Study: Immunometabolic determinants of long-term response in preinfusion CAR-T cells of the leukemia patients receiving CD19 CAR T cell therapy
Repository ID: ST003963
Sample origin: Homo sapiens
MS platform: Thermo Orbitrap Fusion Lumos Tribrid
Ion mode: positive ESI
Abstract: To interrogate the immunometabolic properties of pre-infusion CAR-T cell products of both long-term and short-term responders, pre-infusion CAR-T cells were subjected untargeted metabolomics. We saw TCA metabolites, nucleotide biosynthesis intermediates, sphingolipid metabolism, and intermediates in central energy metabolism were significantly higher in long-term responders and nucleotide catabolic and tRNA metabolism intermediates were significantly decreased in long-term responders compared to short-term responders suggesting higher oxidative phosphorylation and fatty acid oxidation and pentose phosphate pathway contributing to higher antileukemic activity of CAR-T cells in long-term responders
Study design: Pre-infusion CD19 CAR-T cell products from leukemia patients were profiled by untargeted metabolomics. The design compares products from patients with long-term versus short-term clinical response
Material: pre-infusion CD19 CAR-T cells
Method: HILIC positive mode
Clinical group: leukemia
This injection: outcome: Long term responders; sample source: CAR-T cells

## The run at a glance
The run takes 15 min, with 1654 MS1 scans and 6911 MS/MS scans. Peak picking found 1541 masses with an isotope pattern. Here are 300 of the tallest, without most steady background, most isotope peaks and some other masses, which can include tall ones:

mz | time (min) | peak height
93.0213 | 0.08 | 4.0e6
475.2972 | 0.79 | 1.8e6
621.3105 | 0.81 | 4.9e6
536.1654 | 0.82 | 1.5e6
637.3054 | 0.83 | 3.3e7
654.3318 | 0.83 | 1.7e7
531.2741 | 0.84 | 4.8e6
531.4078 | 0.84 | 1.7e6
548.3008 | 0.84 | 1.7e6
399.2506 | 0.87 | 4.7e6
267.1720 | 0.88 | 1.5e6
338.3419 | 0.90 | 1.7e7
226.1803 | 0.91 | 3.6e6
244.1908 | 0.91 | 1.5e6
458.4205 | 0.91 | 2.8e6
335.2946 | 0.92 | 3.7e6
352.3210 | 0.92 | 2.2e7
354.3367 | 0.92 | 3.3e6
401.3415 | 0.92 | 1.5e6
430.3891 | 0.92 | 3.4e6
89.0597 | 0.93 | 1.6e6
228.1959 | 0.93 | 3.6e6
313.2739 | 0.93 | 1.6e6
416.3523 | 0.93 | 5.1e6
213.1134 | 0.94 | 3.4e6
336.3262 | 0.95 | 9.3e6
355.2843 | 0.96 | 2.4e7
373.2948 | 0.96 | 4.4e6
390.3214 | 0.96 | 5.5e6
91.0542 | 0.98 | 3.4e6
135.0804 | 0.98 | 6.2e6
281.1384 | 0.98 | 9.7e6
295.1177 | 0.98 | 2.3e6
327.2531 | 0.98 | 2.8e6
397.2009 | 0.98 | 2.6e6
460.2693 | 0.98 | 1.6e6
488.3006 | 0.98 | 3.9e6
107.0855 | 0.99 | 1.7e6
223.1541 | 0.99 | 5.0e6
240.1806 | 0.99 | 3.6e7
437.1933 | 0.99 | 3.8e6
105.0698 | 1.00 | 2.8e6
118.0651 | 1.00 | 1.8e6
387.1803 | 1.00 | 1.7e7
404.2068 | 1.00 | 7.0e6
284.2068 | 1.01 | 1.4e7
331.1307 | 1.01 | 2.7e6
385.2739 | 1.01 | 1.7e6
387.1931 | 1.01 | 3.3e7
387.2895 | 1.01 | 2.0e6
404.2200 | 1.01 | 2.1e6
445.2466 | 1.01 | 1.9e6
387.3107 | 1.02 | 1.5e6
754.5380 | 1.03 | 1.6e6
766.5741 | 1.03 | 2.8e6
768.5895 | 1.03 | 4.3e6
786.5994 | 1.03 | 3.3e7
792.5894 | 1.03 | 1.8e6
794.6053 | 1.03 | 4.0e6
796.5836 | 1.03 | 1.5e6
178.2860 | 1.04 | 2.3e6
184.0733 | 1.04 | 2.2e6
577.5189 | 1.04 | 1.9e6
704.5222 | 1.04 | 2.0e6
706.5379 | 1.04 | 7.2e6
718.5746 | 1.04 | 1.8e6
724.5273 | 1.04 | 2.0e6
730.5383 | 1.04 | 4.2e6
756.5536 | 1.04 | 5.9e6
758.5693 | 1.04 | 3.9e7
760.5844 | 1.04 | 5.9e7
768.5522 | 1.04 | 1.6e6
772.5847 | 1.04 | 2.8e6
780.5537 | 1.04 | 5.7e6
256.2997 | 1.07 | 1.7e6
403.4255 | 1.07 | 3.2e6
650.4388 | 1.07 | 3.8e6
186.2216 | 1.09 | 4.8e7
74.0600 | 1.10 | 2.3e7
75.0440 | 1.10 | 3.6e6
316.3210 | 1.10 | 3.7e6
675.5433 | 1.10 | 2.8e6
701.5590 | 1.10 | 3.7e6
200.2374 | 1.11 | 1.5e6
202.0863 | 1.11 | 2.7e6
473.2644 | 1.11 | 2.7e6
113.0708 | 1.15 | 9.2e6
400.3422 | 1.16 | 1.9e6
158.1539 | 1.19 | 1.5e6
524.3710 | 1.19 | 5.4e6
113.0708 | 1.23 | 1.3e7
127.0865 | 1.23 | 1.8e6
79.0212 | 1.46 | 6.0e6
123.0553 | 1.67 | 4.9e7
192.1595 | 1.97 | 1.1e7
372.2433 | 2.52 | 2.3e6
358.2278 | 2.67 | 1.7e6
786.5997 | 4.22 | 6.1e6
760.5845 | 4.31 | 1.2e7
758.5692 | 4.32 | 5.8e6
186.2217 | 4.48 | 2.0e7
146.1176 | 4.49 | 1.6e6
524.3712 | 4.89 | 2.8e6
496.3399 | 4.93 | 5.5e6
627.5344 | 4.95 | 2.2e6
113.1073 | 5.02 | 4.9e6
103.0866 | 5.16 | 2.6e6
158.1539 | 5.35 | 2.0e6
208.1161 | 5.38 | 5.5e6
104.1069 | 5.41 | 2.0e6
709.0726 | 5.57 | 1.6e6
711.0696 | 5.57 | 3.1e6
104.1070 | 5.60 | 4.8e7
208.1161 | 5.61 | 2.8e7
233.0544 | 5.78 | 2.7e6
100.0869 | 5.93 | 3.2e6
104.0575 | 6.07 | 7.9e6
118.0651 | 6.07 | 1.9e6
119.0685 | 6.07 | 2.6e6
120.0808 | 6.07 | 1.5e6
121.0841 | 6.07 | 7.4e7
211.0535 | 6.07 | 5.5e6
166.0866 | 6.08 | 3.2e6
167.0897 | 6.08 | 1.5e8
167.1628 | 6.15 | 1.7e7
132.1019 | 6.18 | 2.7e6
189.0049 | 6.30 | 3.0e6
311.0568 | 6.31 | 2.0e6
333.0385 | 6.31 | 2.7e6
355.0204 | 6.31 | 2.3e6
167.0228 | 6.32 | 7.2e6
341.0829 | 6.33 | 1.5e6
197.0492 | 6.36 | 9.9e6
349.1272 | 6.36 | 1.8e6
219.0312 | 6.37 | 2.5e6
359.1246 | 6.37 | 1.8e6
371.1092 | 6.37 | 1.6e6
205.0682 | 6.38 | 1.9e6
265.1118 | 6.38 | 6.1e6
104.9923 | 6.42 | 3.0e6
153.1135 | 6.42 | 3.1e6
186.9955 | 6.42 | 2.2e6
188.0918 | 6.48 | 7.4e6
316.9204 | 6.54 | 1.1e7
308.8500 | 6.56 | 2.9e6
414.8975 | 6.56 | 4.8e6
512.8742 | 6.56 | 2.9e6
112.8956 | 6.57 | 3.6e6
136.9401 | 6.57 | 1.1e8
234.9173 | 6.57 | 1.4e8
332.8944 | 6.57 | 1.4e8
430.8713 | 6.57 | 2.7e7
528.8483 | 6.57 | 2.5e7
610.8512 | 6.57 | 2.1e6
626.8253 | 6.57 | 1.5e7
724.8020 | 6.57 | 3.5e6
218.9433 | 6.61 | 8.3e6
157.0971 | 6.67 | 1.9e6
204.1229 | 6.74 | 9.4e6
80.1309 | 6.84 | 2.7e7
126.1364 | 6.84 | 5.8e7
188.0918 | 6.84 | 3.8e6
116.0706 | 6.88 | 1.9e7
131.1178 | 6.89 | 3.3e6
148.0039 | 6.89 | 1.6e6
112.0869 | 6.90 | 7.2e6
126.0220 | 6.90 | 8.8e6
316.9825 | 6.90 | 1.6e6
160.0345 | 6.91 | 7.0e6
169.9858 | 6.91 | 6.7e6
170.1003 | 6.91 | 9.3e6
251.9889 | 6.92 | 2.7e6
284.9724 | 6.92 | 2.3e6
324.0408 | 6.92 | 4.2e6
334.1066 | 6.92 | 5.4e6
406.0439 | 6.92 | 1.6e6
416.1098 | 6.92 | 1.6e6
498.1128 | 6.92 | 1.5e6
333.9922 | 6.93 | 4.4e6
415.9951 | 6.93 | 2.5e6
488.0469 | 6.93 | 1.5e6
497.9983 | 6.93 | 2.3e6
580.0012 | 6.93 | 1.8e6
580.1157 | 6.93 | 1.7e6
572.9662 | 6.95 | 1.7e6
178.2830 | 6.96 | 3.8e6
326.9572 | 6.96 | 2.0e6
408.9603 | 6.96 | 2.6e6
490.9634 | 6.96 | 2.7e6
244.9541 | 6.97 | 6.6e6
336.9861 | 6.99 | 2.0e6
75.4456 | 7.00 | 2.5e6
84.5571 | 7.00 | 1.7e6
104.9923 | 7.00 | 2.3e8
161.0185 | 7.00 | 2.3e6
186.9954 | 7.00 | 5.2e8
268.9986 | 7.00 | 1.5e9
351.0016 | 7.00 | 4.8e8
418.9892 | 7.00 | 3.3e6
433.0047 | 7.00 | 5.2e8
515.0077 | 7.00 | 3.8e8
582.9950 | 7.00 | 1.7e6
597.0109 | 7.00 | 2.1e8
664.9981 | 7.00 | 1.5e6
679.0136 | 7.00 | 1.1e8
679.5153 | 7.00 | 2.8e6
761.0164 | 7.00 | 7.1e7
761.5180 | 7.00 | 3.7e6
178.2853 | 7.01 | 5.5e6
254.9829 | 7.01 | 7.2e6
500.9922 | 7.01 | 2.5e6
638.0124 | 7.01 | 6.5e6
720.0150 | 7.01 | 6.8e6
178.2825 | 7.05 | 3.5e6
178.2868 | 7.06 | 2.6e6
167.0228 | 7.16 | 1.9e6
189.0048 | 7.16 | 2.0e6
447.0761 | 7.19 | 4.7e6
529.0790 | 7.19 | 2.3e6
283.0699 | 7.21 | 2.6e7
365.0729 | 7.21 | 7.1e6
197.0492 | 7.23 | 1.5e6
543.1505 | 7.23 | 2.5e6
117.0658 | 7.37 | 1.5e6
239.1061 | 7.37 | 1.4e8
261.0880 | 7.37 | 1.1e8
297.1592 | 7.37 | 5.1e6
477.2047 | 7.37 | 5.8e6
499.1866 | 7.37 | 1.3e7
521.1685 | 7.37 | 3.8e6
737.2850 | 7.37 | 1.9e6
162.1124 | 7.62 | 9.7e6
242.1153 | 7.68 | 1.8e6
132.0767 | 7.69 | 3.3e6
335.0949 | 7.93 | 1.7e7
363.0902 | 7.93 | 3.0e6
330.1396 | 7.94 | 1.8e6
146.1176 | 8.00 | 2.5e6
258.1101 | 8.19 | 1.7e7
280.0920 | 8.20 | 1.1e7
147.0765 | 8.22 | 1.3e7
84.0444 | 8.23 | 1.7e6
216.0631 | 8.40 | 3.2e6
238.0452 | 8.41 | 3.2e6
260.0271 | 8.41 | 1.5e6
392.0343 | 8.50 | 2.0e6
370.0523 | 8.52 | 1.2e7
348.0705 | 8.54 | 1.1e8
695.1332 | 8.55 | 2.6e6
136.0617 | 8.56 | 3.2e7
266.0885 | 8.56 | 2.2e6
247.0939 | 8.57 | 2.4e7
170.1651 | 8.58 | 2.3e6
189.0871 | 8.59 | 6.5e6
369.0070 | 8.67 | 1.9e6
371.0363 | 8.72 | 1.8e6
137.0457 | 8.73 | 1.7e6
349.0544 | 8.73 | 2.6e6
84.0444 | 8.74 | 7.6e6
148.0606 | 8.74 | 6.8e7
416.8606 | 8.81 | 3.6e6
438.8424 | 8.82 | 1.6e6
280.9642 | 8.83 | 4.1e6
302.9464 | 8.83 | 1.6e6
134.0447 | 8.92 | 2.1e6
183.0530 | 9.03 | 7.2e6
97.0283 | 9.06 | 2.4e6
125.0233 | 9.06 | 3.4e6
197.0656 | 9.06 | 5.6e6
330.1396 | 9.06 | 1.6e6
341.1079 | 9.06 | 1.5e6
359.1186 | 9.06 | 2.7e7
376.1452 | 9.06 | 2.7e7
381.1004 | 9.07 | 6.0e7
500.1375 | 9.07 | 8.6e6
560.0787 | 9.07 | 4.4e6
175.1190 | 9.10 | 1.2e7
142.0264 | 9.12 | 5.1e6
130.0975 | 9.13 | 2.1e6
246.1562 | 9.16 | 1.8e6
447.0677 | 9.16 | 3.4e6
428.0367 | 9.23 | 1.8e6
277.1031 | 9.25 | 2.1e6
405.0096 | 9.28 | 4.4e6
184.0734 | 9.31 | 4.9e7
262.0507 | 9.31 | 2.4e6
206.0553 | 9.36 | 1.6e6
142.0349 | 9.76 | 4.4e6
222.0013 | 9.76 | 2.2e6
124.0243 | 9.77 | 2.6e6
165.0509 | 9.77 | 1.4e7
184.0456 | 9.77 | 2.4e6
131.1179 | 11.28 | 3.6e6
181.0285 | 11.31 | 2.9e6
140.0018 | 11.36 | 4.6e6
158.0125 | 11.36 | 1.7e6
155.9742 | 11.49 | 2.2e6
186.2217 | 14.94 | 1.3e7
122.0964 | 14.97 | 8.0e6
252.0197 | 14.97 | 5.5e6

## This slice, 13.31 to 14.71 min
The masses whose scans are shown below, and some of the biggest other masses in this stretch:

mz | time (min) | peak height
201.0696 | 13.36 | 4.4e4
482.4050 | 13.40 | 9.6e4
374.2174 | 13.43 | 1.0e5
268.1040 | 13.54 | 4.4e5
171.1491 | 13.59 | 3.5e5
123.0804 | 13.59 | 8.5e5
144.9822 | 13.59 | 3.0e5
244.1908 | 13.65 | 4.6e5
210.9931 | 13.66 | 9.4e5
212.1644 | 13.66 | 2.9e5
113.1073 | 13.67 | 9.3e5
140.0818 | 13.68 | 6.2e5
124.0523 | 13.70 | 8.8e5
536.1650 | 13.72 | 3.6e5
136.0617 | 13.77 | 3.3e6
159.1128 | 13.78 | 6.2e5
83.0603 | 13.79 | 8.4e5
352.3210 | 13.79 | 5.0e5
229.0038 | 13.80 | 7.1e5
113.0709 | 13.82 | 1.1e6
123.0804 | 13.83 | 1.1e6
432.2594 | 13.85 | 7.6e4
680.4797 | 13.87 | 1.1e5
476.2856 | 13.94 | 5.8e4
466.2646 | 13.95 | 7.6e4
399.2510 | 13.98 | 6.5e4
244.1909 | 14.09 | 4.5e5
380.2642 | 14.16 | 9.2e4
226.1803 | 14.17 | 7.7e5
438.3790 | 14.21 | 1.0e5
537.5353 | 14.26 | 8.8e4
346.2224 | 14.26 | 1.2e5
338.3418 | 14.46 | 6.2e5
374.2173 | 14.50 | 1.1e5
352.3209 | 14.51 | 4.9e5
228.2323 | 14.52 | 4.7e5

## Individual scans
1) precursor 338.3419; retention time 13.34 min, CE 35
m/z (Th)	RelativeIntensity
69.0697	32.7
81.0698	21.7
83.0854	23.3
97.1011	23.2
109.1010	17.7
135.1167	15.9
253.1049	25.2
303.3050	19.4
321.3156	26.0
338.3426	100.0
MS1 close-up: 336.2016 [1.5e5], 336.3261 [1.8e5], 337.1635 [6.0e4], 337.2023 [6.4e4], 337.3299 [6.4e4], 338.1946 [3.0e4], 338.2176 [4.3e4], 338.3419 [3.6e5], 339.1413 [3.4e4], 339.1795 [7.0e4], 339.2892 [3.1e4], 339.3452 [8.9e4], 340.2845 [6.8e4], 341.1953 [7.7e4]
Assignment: Probably FA 22:1 amide, C22H43NO, as [M+H]+.
Peak assignments: 69.0697: C5H9+; 81.0698: C6H9+; 83.0854: C6H11+; 97.1011: C7H13+; 109.1010: C8H13+; 135.1167: C10H15+; 303.3050: C22H39+ loss of H2O + NH3; 321.3156: C22H41O+ loss of NH3; 338.3426: precursor

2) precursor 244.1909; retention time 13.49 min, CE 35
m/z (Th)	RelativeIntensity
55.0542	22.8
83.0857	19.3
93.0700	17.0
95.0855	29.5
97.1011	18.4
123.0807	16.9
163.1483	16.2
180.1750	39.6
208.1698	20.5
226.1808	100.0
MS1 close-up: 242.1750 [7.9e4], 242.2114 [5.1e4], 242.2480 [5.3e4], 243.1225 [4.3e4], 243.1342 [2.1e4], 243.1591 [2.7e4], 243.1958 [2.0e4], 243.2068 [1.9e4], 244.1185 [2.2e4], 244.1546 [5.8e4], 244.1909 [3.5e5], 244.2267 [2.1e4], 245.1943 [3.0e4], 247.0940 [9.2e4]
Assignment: C13H26NO3+; most likely C13H25NO3 as [M+H]+. No structure assigned. Class: Fatty Acyls.
Candidates for C13H25NO3 [M+H]+, with the chance of each: 13-amino-13-oxotridecanoic acid, NC(=O)CCCCCCCCCCCC(=O)O (in silico) 0.21; not listed 0.79
Peak assignments: 55.0542: C4H7+ loss of C9H19NO3; 83.0857: C6H11+ loss of C7H15NO3; 93.0700: C7H9+; 95.0855: C7H11+ loss of C6H15NO3; 97.1011: C7H13+ loss of C6H13NO3; 123.0807: C8H11O+; 163.1483: C12H19+; 180.1750: C12H22N+ loss of CH2O2 + H2O; 208.1698: C13H22NO+ loss of 2 H2O; 226.1808: C13H24NO2+ loss of H2O

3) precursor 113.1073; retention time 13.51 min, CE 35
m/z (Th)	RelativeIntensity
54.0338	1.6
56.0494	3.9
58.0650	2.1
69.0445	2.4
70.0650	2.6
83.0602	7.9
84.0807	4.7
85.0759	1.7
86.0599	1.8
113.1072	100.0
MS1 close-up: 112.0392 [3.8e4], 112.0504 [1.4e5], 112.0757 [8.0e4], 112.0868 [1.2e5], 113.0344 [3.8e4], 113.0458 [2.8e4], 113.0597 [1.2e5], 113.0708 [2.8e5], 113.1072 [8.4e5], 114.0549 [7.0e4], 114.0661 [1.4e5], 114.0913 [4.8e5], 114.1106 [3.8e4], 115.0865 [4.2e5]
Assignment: The ion is C6H13N2+. Class: Diazinanes.
Peak assignments: 54.0338: C3H4N+ loss of C3H9N; 56.0494: C3H6N+ loss of C3H7N; 58.0650: C3H8N+ loss of C3H5N; 69.0445: C3H5N2+ loss of C3H8; 70.0650: C4H8N+ loss of C2H5N; 83.0602: C4H7N2+ loss of C2H6; 84.0807: C5H10N+ loss of CH3N; 85.0759: C4H9N2+ loss of C2H4; 113.1072: precursor

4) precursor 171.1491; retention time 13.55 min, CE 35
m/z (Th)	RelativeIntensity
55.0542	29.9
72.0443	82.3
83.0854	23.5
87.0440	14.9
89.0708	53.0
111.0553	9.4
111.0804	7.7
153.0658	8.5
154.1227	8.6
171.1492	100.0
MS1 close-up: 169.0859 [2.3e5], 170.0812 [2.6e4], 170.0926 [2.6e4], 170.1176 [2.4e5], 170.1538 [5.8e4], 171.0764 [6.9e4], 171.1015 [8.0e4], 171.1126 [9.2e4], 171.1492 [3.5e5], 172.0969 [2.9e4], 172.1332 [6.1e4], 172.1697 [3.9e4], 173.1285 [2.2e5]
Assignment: C9H19N2O+; most likely C9H18N2O as [M+H]+. No structure assigned.
Candidates for C9H18N2O [M+H]+, with the chance of each: 3-Cyclohexyl-1,1-dimethylurea, CN(C)C(=O)NC1CCCCC1 0.50; not listed 0.50
Peak assignments: 55.0542: C4H7+ loss of C5H12N2O; 72.0443: C3H6NO+ loss of C6H13N; 83.0854: C6H11+ loss of C3H8N2O; 89.0708: C3H9N2O+ loss of C6H10; 111.0804: C7H11O+ loss of C2H8N2; 154.1227: C9H16NO+ loss of NH3; 171.1492: precursor

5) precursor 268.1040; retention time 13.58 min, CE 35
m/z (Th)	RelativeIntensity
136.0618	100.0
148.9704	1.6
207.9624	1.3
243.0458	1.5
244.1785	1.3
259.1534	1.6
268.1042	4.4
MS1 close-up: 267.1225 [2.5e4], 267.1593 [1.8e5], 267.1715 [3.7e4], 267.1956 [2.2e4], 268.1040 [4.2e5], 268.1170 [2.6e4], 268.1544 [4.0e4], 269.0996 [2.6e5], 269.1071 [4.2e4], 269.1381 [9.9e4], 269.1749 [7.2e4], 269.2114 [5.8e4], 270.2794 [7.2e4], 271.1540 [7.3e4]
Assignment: Best ion formula, uncertain: C10H14N5O4+.
Candidates for C10H13N5O4 [M+H]+, with the chance of each: 2-(hydroxymethyl)-5-(2-imino-1H-purin-9-yl)oxolane-3,4-diol, N=c1nc2c(c[nH]1)ncn2C1OC(CO)C(O)C1O 0.17; Adenosine, Nc1ncnc2c1ncn2C1OC(CO)C(O)C1O 0.08; Nc1nncc2c1ncn2C1OC(CO)C(O)C1O 0.05; 2-(6-aminopurin-9-yl)-5-methoxyoxolane-3,4-diol, COC1OC(n2cnc3c(N)ncnc32)C(O)C1O 0.05; 2-(hydroxymethyl)-5-(6-imino-7H-purin-1-yl)oxolane-3,4-diol, N=c1c2[nH]cnc2ncn1C1OC(CO)C(O)C1O 0.04; not listed 0.61
Peak assignments: 136.0618: C5H6N5+ loss of C5H8O4; 268.1042: precursor

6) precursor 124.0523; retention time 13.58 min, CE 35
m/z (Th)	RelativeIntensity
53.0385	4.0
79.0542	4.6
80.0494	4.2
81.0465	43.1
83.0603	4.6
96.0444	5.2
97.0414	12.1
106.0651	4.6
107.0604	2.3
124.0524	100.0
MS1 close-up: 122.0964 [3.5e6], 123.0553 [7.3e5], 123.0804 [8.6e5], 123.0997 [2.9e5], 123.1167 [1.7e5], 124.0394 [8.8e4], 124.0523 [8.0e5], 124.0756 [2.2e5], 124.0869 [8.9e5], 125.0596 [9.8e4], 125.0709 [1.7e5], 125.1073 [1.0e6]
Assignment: Mass differences fit HNCO to 81.0465. Small ions: 96.0444 C5H6NO+, 80.0494 C5H6N+, 79.0542 C6H7+, 53.0385 C4H5+. The spectrum may be mixed.

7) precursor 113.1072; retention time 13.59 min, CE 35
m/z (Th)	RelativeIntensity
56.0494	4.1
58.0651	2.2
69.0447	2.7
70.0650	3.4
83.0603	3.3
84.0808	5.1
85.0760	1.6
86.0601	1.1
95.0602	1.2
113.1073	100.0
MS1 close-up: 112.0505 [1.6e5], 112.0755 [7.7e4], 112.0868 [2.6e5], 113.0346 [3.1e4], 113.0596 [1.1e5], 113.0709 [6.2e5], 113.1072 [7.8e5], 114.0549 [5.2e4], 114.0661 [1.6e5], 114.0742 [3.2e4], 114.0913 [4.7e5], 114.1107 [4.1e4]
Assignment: [M+H]+ of C6H12N2, probably 1,4-Diazabicyclo[2.2.2]octane, C1CN2CCN1CC2. Class: Diazinanes. The spectrum may be mixed.
Candidates for C6H12N2 [M+H]+, with the chance of each: 1,4-Diazabicyclo[2.2.2]octane, C1CN2CCN1CC2 0.77; not listed 0.23
Peak assignments: 56.0494: C3H6N+ loss of C3H7N; 58.0651: C3H8N+ loss of C3H5N; 69.0447: C3H5N2+ loss of C3H8; 70.0650: C4H8N+ loss of C2H5N; 83.0603: C4H7N2+ loss of C2H6; 84.0808: C5H10N+ loss of CH3N; 85.0760: C4H9N2+ loss of C2H4; 113.1073: precursor

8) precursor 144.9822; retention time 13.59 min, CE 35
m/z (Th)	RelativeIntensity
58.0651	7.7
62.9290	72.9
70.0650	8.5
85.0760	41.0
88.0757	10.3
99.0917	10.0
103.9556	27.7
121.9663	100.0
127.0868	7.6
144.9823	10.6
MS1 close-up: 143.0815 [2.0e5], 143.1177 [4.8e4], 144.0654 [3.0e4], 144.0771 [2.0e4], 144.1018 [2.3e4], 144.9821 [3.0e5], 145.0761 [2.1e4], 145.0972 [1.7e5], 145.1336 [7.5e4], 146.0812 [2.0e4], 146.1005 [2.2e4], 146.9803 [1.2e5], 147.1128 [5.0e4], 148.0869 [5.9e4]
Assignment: No confident match or formula.

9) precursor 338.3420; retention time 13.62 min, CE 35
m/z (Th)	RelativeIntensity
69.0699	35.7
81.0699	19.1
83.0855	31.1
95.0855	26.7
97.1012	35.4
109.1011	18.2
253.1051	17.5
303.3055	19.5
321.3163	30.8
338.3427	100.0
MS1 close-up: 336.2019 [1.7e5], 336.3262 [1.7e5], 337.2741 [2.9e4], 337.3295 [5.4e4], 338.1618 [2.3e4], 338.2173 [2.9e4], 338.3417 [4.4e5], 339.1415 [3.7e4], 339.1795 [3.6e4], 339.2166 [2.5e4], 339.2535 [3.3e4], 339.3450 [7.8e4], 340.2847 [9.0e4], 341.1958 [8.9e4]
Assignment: C22H44NO+; most likely C22H43NO as [M+H]+. No structure assigned. Class: Fatty Acyls. A better scan would help confirm this.
Peak assignments: 69.0699: C5H9+; 81.0699: C6H9+; 83.0855: C6H11+; 95.0855: C7H11+; 97.1012: C7H13+; 109.1011: C8H13+; 303.3055: C22H39+ loss of H2O + NH3; 338.3427: precursor

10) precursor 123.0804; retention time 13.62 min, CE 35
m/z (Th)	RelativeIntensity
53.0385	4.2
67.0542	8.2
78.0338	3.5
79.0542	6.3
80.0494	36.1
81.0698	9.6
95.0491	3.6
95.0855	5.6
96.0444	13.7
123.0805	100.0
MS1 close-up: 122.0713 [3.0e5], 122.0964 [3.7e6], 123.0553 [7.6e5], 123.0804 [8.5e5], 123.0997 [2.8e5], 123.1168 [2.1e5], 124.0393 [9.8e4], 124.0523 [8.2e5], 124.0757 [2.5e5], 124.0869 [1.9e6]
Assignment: Best ion formula, uncertain: C8H11O+. The call may need more than this one scan. The spectrum may be mixed.

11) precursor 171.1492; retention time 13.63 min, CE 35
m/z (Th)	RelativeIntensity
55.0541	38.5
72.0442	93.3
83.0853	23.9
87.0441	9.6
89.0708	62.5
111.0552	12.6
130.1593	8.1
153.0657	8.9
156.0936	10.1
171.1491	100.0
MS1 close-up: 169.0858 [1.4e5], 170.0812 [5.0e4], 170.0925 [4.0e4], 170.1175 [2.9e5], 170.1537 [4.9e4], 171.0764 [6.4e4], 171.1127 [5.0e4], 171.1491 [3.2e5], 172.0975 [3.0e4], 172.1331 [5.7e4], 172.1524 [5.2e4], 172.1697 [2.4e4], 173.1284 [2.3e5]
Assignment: Tentatively 3-Cyclohexyl-1,1-dimethylurea, CN(C)C(=O)NC1CCCCC1 (C9H18N2O, [M+H]+).
Candidates for C9H18N2O [M+H]+, with the chance of each: 3-Cyclohexyl-1,1-dimethylurea, CN(C)C(=O)NC1CCCCC1 0.50; not listed 0.50
Peak assignments: 55.0541: C4H7+ loss of C5H12N2O; 72.0442: C3H6NO+ loss of C6H13N; 83.0853: C6H11+ loss of C3H8N2O; 89.0708: C3H9N2O+ loss of C6H10; 171.1491: precursor

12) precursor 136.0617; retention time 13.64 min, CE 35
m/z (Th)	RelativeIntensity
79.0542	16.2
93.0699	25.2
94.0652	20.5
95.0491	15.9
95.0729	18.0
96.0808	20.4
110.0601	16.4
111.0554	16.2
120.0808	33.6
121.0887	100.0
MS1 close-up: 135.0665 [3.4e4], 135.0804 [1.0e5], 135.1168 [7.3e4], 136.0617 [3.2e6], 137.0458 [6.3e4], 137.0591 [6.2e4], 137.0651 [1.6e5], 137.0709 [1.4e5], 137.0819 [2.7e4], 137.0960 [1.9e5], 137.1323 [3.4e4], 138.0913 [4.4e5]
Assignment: The ion is C5H6N5+. A better scan would help confirm this. Much of the strong signal is not assigned to this ion.

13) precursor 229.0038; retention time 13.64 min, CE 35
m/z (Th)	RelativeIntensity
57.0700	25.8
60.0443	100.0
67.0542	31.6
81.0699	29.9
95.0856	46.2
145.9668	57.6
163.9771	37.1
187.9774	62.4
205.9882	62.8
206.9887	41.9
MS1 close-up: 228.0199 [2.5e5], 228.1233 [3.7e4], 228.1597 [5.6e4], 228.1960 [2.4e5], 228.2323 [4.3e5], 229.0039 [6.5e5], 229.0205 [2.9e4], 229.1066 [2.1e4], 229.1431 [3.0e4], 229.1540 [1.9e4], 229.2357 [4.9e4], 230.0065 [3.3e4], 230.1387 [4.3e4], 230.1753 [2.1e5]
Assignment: No confident match or formula.

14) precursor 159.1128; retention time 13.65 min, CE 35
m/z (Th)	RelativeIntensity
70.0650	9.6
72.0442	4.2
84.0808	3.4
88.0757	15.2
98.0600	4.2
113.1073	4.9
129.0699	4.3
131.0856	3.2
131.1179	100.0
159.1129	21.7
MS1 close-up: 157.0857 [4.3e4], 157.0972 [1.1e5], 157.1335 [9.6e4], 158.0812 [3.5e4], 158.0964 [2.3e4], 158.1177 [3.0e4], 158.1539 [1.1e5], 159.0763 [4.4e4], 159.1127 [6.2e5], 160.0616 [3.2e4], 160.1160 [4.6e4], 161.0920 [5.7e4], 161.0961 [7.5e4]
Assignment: [M+H]+ of C7H14N2O2, probably 4-(2-hydroxyethyl)piperazine-1-carbaldehyde, O=CN1CCN(CCO)CC1. Class: Diazinanes.
Candidates for C7H14N2O2 [M+H]+, with the chance of each: 4-(2-hydroxyethyl)piperazine-1-carbaldehyde, O=CN1CCN(CCO)CC1 0.73; 1-(2-hydroxyethyl)-3-methylpiperazin-2-one, CC1NCCN(CCO)C1=O 0.03; not listed 0.24
Peak assignments: 70.0650: C4H8N+ loss of C3H7NO2; 72.0442: C3H6NO+ loss of C4H9NO; 88.0757: C4H10NO+ loss of C3H5NO; 98.0600: C5H8NO+ loss of C2H7NO; 113.1073: C6H13N2+ loss of CH2O2; 131.1179: C6H15N2O+ loss of CO; 159.1129: precursor

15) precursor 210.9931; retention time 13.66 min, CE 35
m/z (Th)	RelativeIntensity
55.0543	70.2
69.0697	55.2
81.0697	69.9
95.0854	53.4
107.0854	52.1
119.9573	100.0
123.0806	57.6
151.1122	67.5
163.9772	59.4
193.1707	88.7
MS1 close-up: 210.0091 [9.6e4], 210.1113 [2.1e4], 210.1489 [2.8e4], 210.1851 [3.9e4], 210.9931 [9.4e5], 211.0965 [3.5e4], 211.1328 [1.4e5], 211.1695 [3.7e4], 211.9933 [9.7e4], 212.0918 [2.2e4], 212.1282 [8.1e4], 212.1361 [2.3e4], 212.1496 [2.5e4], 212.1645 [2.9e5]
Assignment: Likely inorganic or metal-containing ion. A better scan would help confirm this.

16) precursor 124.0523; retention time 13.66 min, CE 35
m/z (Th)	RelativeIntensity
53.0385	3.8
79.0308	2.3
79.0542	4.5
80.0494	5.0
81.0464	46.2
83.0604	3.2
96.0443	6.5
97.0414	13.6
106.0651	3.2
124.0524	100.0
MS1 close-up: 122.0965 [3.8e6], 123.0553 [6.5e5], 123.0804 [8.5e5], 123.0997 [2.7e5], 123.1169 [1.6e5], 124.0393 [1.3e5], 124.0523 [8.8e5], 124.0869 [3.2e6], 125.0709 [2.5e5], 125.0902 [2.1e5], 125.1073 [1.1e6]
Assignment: Tentative formulas, best first: C3H11NO2P+ 0.10. Mass differences fit HNCO to 81.0464. Small ions: 96.0443 C5H6NO+, 80.0494 C5H6N+, 79.0542 C6H7+, 53.0385 C4H5+. The spectrum may be mixed.

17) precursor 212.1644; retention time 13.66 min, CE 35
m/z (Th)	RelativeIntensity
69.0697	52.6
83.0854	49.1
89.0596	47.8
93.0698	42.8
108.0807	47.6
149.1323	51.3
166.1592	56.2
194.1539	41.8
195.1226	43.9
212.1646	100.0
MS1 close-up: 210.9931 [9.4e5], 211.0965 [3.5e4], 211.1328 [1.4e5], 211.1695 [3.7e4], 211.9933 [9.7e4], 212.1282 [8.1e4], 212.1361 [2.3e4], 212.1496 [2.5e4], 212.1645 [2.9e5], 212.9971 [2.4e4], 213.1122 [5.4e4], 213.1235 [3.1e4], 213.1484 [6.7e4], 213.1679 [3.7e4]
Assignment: The ion is C12H22NO2+.
Peak assignments: 69.0697: C5H9+ loss of C7H13NO2; 83.0854: C6H11+ loss of C6H11NO2; 93.0698: C7H9+ loss of C5H13NO2; 108.0807: C7H10N+ loss of C5H12O2; 149.1323: C11H17+ loss of CH5NO2; 166.1592: C11H20N+ loss of CH2O2; 194.1539: C12H20NO+ loss of H2O; 212.1646: precursor

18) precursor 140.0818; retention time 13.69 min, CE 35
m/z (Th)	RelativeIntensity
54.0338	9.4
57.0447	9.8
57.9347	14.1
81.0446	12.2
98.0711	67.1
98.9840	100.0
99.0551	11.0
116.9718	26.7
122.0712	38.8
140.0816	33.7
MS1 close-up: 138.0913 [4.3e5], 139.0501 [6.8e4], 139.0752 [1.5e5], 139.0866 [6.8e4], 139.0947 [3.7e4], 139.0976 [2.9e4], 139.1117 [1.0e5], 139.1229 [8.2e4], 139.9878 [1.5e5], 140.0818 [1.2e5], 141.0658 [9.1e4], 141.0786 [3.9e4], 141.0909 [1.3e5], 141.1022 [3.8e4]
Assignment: C6H10N3O+; most likely C6H9N3O as [M+H]+. No structure assigned. The spectrum may be mixed.

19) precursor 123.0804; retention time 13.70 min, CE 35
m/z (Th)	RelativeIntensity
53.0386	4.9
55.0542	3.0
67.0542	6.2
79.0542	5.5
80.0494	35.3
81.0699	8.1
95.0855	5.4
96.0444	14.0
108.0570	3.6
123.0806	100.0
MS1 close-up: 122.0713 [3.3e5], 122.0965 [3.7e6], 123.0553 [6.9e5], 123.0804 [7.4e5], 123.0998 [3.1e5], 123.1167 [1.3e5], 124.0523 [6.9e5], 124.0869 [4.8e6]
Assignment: Best ion formula, uncertain: C8H11O+. The call may need more than this one scan. The spectrum may be mixed.

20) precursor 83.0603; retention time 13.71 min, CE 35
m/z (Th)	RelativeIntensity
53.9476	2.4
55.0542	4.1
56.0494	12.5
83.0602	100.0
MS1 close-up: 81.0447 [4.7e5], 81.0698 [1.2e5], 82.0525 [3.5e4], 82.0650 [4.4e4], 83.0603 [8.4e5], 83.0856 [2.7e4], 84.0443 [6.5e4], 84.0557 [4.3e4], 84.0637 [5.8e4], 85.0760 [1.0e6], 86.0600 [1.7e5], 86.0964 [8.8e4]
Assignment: C4H7N2+; most likely C4H6N2 as [M+H]+. No structure assigned.
Candidates for C4H6N2 [M+H]+, with the chance of each: Fomepizole, Cc1cn[nH]c1 0.17; 1-Methylimidazole, Cn1ccnc1 0.09; 4-methylimidazole, Cc1cnc[nH]1 0.06; 2-Methylimidazole, Cc1ncc[nH]1 0.06; not listed 0.62
Peak assignments: 56.0494: C3H6N+ loss of HCN; 83.0602: precursor

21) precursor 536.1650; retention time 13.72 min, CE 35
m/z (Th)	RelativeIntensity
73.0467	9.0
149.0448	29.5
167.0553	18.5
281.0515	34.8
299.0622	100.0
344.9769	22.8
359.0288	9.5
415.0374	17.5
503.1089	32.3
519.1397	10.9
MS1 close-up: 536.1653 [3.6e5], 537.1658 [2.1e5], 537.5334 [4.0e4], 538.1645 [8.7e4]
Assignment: Mass differences fit NH3 to 519.1397. Small ions: 149.0448 C5H9O5+.

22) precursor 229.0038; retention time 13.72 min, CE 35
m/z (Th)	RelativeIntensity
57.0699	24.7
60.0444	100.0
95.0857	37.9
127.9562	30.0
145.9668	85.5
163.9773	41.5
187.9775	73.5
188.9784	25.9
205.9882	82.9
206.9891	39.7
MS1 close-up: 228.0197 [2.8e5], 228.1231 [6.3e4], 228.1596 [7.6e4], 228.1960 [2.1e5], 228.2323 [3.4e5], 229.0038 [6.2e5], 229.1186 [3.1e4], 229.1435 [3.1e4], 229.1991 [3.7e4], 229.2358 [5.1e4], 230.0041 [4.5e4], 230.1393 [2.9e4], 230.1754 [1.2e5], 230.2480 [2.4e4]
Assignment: Likely inorganic or metal-containing ion. A better scan would help confirm this.

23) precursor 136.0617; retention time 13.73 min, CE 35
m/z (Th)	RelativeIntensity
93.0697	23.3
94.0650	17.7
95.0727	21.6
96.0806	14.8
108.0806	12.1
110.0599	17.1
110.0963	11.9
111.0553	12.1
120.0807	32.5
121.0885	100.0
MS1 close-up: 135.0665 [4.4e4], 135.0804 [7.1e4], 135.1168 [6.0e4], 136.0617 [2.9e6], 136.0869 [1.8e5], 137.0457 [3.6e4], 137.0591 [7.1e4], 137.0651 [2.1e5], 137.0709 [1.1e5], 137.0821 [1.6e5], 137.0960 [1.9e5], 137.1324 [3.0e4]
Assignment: The ion is C5H6N5+. A better scan would help confirm this. Much of the strong signal is not assigned to this ion.

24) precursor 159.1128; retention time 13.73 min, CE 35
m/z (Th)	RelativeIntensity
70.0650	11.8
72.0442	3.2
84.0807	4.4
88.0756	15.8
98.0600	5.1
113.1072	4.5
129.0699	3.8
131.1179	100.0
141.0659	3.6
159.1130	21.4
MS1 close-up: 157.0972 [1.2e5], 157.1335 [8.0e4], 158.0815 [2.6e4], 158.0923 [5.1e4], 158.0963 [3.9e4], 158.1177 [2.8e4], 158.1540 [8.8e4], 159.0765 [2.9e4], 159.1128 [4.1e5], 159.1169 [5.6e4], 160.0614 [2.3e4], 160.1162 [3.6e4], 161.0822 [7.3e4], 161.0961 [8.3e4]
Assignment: [M+H]+ of C7H14N2O2, probably 4-(2-hydroxyethyl)piperazine-1-carbaldehyde, O=CN1CCN(CCO)CC1. Class: Diazinanes.
Candidates for C7H14N2O2 [M+H]+, with the chance of each: 4-(2-hydroxyethyl)piperazine-1-carbaldehyde, O=CN1CCN(CCO)CC1 0.73; 1-(2-hydroxyethyl)-3-methylpiperazin-2-one, CC1NCCN(CCO)C1=O 0.03; not listed 0.24
Peak assignments: 70.0650: C4H8N+ loss of C3H7NO2; 84.0807: C5H10N+ loss of C2H5NO2; 88.0756: C4H10NO+ loss of C3H5NO; 98.0600: C5H8NO+ loss of C2H7NO; 113.1072: C6H13N2+ loss of CH2O2; 131.1179: C6H15N2O+ loss of CO; 159.1130: precursor

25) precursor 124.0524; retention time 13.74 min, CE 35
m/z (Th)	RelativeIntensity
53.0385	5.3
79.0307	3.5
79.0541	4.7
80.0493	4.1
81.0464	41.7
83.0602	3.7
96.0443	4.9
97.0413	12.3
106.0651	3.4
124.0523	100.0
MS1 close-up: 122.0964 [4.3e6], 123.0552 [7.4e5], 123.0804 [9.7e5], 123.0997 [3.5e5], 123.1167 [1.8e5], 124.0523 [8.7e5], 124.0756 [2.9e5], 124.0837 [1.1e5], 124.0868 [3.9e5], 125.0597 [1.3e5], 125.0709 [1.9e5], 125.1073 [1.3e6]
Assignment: Tentative formulas, best first: C3H11NO2P+ 0.09. Mass differences fit HNCO to 81.0464. Small ions: 96.0443 C5H6NO+, 80.0493 C5H6N+, 79.0541 C6H7+, 53.0385 C4H5+. The spectrum may be mixed.

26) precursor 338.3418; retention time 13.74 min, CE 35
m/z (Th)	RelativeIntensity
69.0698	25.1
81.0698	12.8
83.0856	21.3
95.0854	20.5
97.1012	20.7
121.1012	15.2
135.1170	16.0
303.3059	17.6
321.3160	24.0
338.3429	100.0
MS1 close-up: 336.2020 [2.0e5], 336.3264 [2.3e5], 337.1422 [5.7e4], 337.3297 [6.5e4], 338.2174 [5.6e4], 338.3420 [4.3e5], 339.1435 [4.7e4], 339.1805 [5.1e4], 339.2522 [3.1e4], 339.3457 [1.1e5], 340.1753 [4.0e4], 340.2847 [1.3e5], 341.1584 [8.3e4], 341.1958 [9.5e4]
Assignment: C22H43NO, [M+H]+: FA 22:1 amide or an isomer (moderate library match).
Peak assignments: 69.0698: C5H9+; 81.0698: C6H9+; 83.0856: C6H11+; 95.0854: C7H11+; 97.1012: C7H13+; 121.1012: C9H13+; 135.1170: C10H15+; 321.3160: C22H41O+ loss of NH3; 338.3429: precursor

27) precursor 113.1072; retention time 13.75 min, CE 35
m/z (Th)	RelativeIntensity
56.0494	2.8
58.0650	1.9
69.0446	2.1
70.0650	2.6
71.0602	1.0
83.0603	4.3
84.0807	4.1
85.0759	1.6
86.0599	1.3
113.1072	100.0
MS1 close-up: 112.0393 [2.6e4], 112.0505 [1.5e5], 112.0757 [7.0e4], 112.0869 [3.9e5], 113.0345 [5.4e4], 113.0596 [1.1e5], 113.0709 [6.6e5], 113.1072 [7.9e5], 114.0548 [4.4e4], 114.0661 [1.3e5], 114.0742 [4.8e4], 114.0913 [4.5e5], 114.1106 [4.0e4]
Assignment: [M+H]+ of C6H12N2, probably 1,4-Diazabicyclo[2.2.2]octane, C1CN2CCN1CC2. Class: Diazinanes. The spectrum may be mixed.
Candidates for C6H12N2 [M+H]+, with the chance of each: 1,4-Diazabicyclo[2.2.2]octane, C1CN2CCN1CC2 0.76; not listed 0.24
Peak assignments: 56.0494: C3H6N+ loss of C3H7N; 58.0650: C3H8N+ loss of C3H5N; 69.0446: C3H5N2+ loss of C3H8; 70.0650: C4H8N+ loss of C2H5N; 71.0602: C3H7N2+ loss of C3H6; 83.0603: C4H7N2+ loss of C2H6; 84.0807: C5H10N+ loss of CH3N; 85.0759: C4H9N2+ loss of C2H4; 113.1072: precursor

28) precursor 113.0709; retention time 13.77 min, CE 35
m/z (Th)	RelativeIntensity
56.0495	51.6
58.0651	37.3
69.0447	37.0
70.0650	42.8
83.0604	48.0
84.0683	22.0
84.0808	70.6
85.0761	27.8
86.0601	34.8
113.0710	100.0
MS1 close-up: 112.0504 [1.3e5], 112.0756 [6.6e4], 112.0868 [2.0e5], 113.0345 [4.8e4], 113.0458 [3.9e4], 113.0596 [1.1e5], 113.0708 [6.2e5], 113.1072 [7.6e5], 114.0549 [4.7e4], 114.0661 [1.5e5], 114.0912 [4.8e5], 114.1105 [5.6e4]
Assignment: The ion is C5H9N2O+. The spectrum may be mixed.
Candidates for C5H8N2O [M+H]+, with the chance of each: morpholine-4-carbonitrile, N#CN1CCOCC1 0.05; OCCn1ccnc1 0.05; not listed 0.90
Peak assignments: 56.0495: C3H6N+ loss of C2H3NO; 58.0651: C3H8N+ loss of C2HNO; 69.0447: C3H5N2+ loss of C2H4O; 70.0650: C4H8N+ loss of HNCO; 83.0604: C4H7N2+ loss of CH2O; 85.0761: C4H9N2+ loss of CO; 86.0601: C4H8NO+ loss of HCN; 113.0710: precursor

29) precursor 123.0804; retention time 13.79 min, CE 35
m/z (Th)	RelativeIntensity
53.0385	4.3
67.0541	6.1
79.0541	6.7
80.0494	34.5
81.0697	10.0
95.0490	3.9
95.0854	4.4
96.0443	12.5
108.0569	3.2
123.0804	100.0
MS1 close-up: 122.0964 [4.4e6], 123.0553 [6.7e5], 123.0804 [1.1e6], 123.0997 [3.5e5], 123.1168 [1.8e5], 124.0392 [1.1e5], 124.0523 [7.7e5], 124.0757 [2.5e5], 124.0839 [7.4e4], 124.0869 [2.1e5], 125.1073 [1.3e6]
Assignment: Best ion formula, uncertain: C8H11O+. The call may need more than this one scan. The spectrum may be mixed.

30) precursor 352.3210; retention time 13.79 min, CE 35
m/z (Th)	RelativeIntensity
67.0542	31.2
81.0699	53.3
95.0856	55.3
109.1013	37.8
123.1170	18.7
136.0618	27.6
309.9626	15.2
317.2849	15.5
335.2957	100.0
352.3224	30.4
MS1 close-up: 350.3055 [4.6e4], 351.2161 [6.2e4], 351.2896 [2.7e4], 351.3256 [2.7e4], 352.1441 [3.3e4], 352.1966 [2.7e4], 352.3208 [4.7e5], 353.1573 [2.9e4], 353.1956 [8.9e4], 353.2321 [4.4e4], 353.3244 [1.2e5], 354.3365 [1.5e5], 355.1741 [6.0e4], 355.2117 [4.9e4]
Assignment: The ion is C22H42NO2+.
Peak assignments: 67.0542: C5H7+; 81.0699: C6H9+; 95.0856: C7H11+; 109.1013: C8H13+; 123.1170: C9H15+; 317.2849: C22H37O+ loss of H2O + NH3; 352.3224: precursor

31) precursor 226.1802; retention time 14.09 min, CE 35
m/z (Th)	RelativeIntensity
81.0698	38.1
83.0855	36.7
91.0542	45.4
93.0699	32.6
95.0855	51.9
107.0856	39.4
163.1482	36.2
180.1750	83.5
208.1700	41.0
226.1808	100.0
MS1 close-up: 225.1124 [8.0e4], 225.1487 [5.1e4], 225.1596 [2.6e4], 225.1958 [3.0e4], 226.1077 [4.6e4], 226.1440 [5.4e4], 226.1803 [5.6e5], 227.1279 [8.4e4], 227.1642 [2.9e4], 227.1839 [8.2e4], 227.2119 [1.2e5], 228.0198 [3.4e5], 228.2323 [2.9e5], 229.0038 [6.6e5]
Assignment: The ion is C13H24NO2+.
Peak assignments: 81.0698: C6H9+ loss of C7H15NO2; 83.0855: C6H11+ loss of C7H13NO2; 91.0542: C7H7+; 93.0699: C7H9+ loss of C6H15NO2; 95.0855: C7H11+ loss of C6H13NO2; 107.0856: C8H11+ loss of C5H13NO2; 163.1482: C12H19+ loss of CH5NO2; 180.1750: C12H22N+ loss of CH2O2; 208.1700: C13H22NO+ loss of H2O; 226.1808: precursor

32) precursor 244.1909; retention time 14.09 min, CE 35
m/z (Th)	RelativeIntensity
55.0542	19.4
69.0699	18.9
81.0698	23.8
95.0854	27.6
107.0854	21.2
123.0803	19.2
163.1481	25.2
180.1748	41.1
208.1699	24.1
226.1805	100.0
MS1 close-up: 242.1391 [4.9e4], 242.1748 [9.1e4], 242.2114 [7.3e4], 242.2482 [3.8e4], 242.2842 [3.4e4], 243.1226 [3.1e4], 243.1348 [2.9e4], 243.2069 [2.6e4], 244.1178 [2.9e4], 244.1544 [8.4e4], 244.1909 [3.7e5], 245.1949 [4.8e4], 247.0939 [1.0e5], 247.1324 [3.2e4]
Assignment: C13H26NO3+; most likely C13H25NO3 as [M+H]+. No structure assigned.
Candidates for C13H25NO3 [M+H]+, with the chance of each: 13-amino-13-oxotridecanoic acid, NC(=O)CCCCCCCCCCCC(=O)O (in silico) 0.21; not listed 0.79
Peak assignments: 55.0542: C4H7+ loss of C9H19NO3; 69.0699: C5H9+ loss of C8H17NO3; 81.0698: C6H9+ loss of C7H17NO3; 95.0854: C7H11+ loss of C6H15NO3; 107.0854: C8H11+; 123.0803: C8H11O+; 163.1481: C12H19+; 180.1748: C12H22N+ loss of CH2O2 + H2O; 208.1699: C13H22NO+ loss of 2 H2O; 226.1805: C13H24NO2+ loss of H2O

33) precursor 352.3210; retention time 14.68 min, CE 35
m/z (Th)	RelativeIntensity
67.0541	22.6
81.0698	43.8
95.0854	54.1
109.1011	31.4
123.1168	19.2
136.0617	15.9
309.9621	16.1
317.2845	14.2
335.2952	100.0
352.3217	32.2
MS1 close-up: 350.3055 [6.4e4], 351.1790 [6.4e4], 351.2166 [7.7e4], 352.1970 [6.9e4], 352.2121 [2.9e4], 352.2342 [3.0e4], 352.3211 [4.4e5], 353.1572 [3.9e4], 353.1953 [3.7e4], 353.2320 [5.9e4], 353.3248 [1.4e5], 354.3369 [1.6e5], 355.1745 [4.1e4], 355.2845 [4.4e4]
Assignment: The ion is C22H42NO2+.
Peak assignments: 67.0541: C5H7+; 81.0698: C6H9+; 95.0854: C7H11+; 109.1011: C8H13+; 123.1168: C9H15+; 317.2845: C22H37O+ loss of H2O + NH3; 335.2952: C22H39O2+ loss of NH3; 352.3217: precursor

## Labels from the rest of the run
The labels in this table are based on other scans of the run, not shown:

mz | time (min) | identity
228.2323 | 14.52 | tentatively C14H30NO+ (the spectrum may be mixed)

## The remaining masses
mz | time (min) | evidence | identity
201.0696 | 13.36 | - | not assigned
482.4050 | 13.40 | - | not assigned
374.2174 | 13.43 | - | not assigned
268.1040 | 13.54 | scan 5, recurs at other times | tentatively C10H14N5O4+ (perhaps background, or a peak's tail)
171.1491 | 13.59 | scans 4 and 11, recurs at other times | tentatively 3-Cyclohexyl-1,1-dimethylurea, C9H18N2O [M+H]+ (perhaps background, or a peak's tail)
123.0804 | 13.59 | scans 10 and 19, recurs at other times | tentatively C8H11O+ (the spectrum may be mixed) (perhaps background, or a peak's tail)
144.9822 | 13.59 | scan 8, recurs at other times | not assigned (perhaps background, or a peak's tail)
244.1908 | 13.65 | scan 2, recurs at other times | probably C13H25NO3 [M+H]+ (perhaps background, or a peak's tail)
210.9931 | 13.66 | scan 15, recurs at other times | probably an inorganic or metal-containing ion (perhaps background, or a peak's tail)
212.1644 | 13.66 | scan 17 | C12H22NO2+
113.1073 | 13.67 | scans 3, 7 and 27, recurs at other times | likely 1,4-Diazabicyclo[2.2.2]octane, C6H12N2 [M+H]+ (the spectrum may be mixed), usually a lab contaminant (perhaps background, or a peak's tail)
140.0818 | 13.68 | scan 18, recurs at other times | probably C6H9N3O [M+H]+ (the spectrum may be mixed) (perhaps background, or a peak's tail)
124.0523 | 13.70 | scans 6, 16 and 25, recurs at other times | not assigned (perhaps background, or a peak's tail)
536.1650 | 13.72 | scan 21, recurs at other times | not assigned (perhaps background, or a peak's tail)
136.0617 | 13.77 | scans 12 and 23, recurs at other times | probably C5H6N5+ (the spectrum may be mixed) (perhaps background, or a peak's tail)
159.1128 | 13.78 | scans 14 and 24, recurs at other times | likely 4-(2-hydroxyethyl)piperazine-1-carbaldehyde, C7H14N2O2 [M+H]+, usually a lab contaminant (perhaps background, or a peak's tail)
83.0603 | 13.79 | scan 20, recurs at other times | probably C4H6N2 [M+H]+ (perhaps background, or a peak's tail)
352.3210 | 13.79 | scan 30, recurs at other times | C22H42NO2+ (perhaps background, or a peak's tail)
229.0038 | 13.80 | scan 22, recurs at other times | probably an inorganic or metal-containing ion (perhaps background, or a peak's tail)
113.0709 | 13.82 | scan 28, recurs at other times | C5H9N2O+ (the spectrum may be mixed) (perhaps background, or a peak's tail)
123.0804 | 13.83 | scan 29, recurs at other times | tentatively C8H11O+ (the spectrum may be mixed) (perhaps background, or a peak's tail)
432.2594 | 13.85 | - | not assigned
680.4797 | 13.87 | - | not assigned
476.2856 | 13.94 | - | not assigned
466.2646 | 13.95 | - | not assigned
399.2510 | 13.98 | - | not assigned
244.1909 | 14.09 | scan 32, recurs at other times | probably C13H25NO3 [M+H]+ (perhaps background, or a peak's tail)
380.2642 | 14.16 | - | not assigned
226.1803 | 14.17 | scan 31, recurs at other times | C13H24NO2+ (perhaps background, or a peak's tail)
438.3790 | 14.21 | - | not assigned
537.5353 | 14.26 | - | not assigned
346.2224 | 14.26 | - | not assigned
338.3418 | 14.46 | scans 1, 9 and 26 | likely FA 22:1 amide, C22H43NO [M+H]+, usually a lab contaminant
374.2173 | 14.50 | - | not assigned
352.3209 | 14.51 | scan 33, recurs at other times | C22H42NO2+ (perhaps background, or a peak's tail)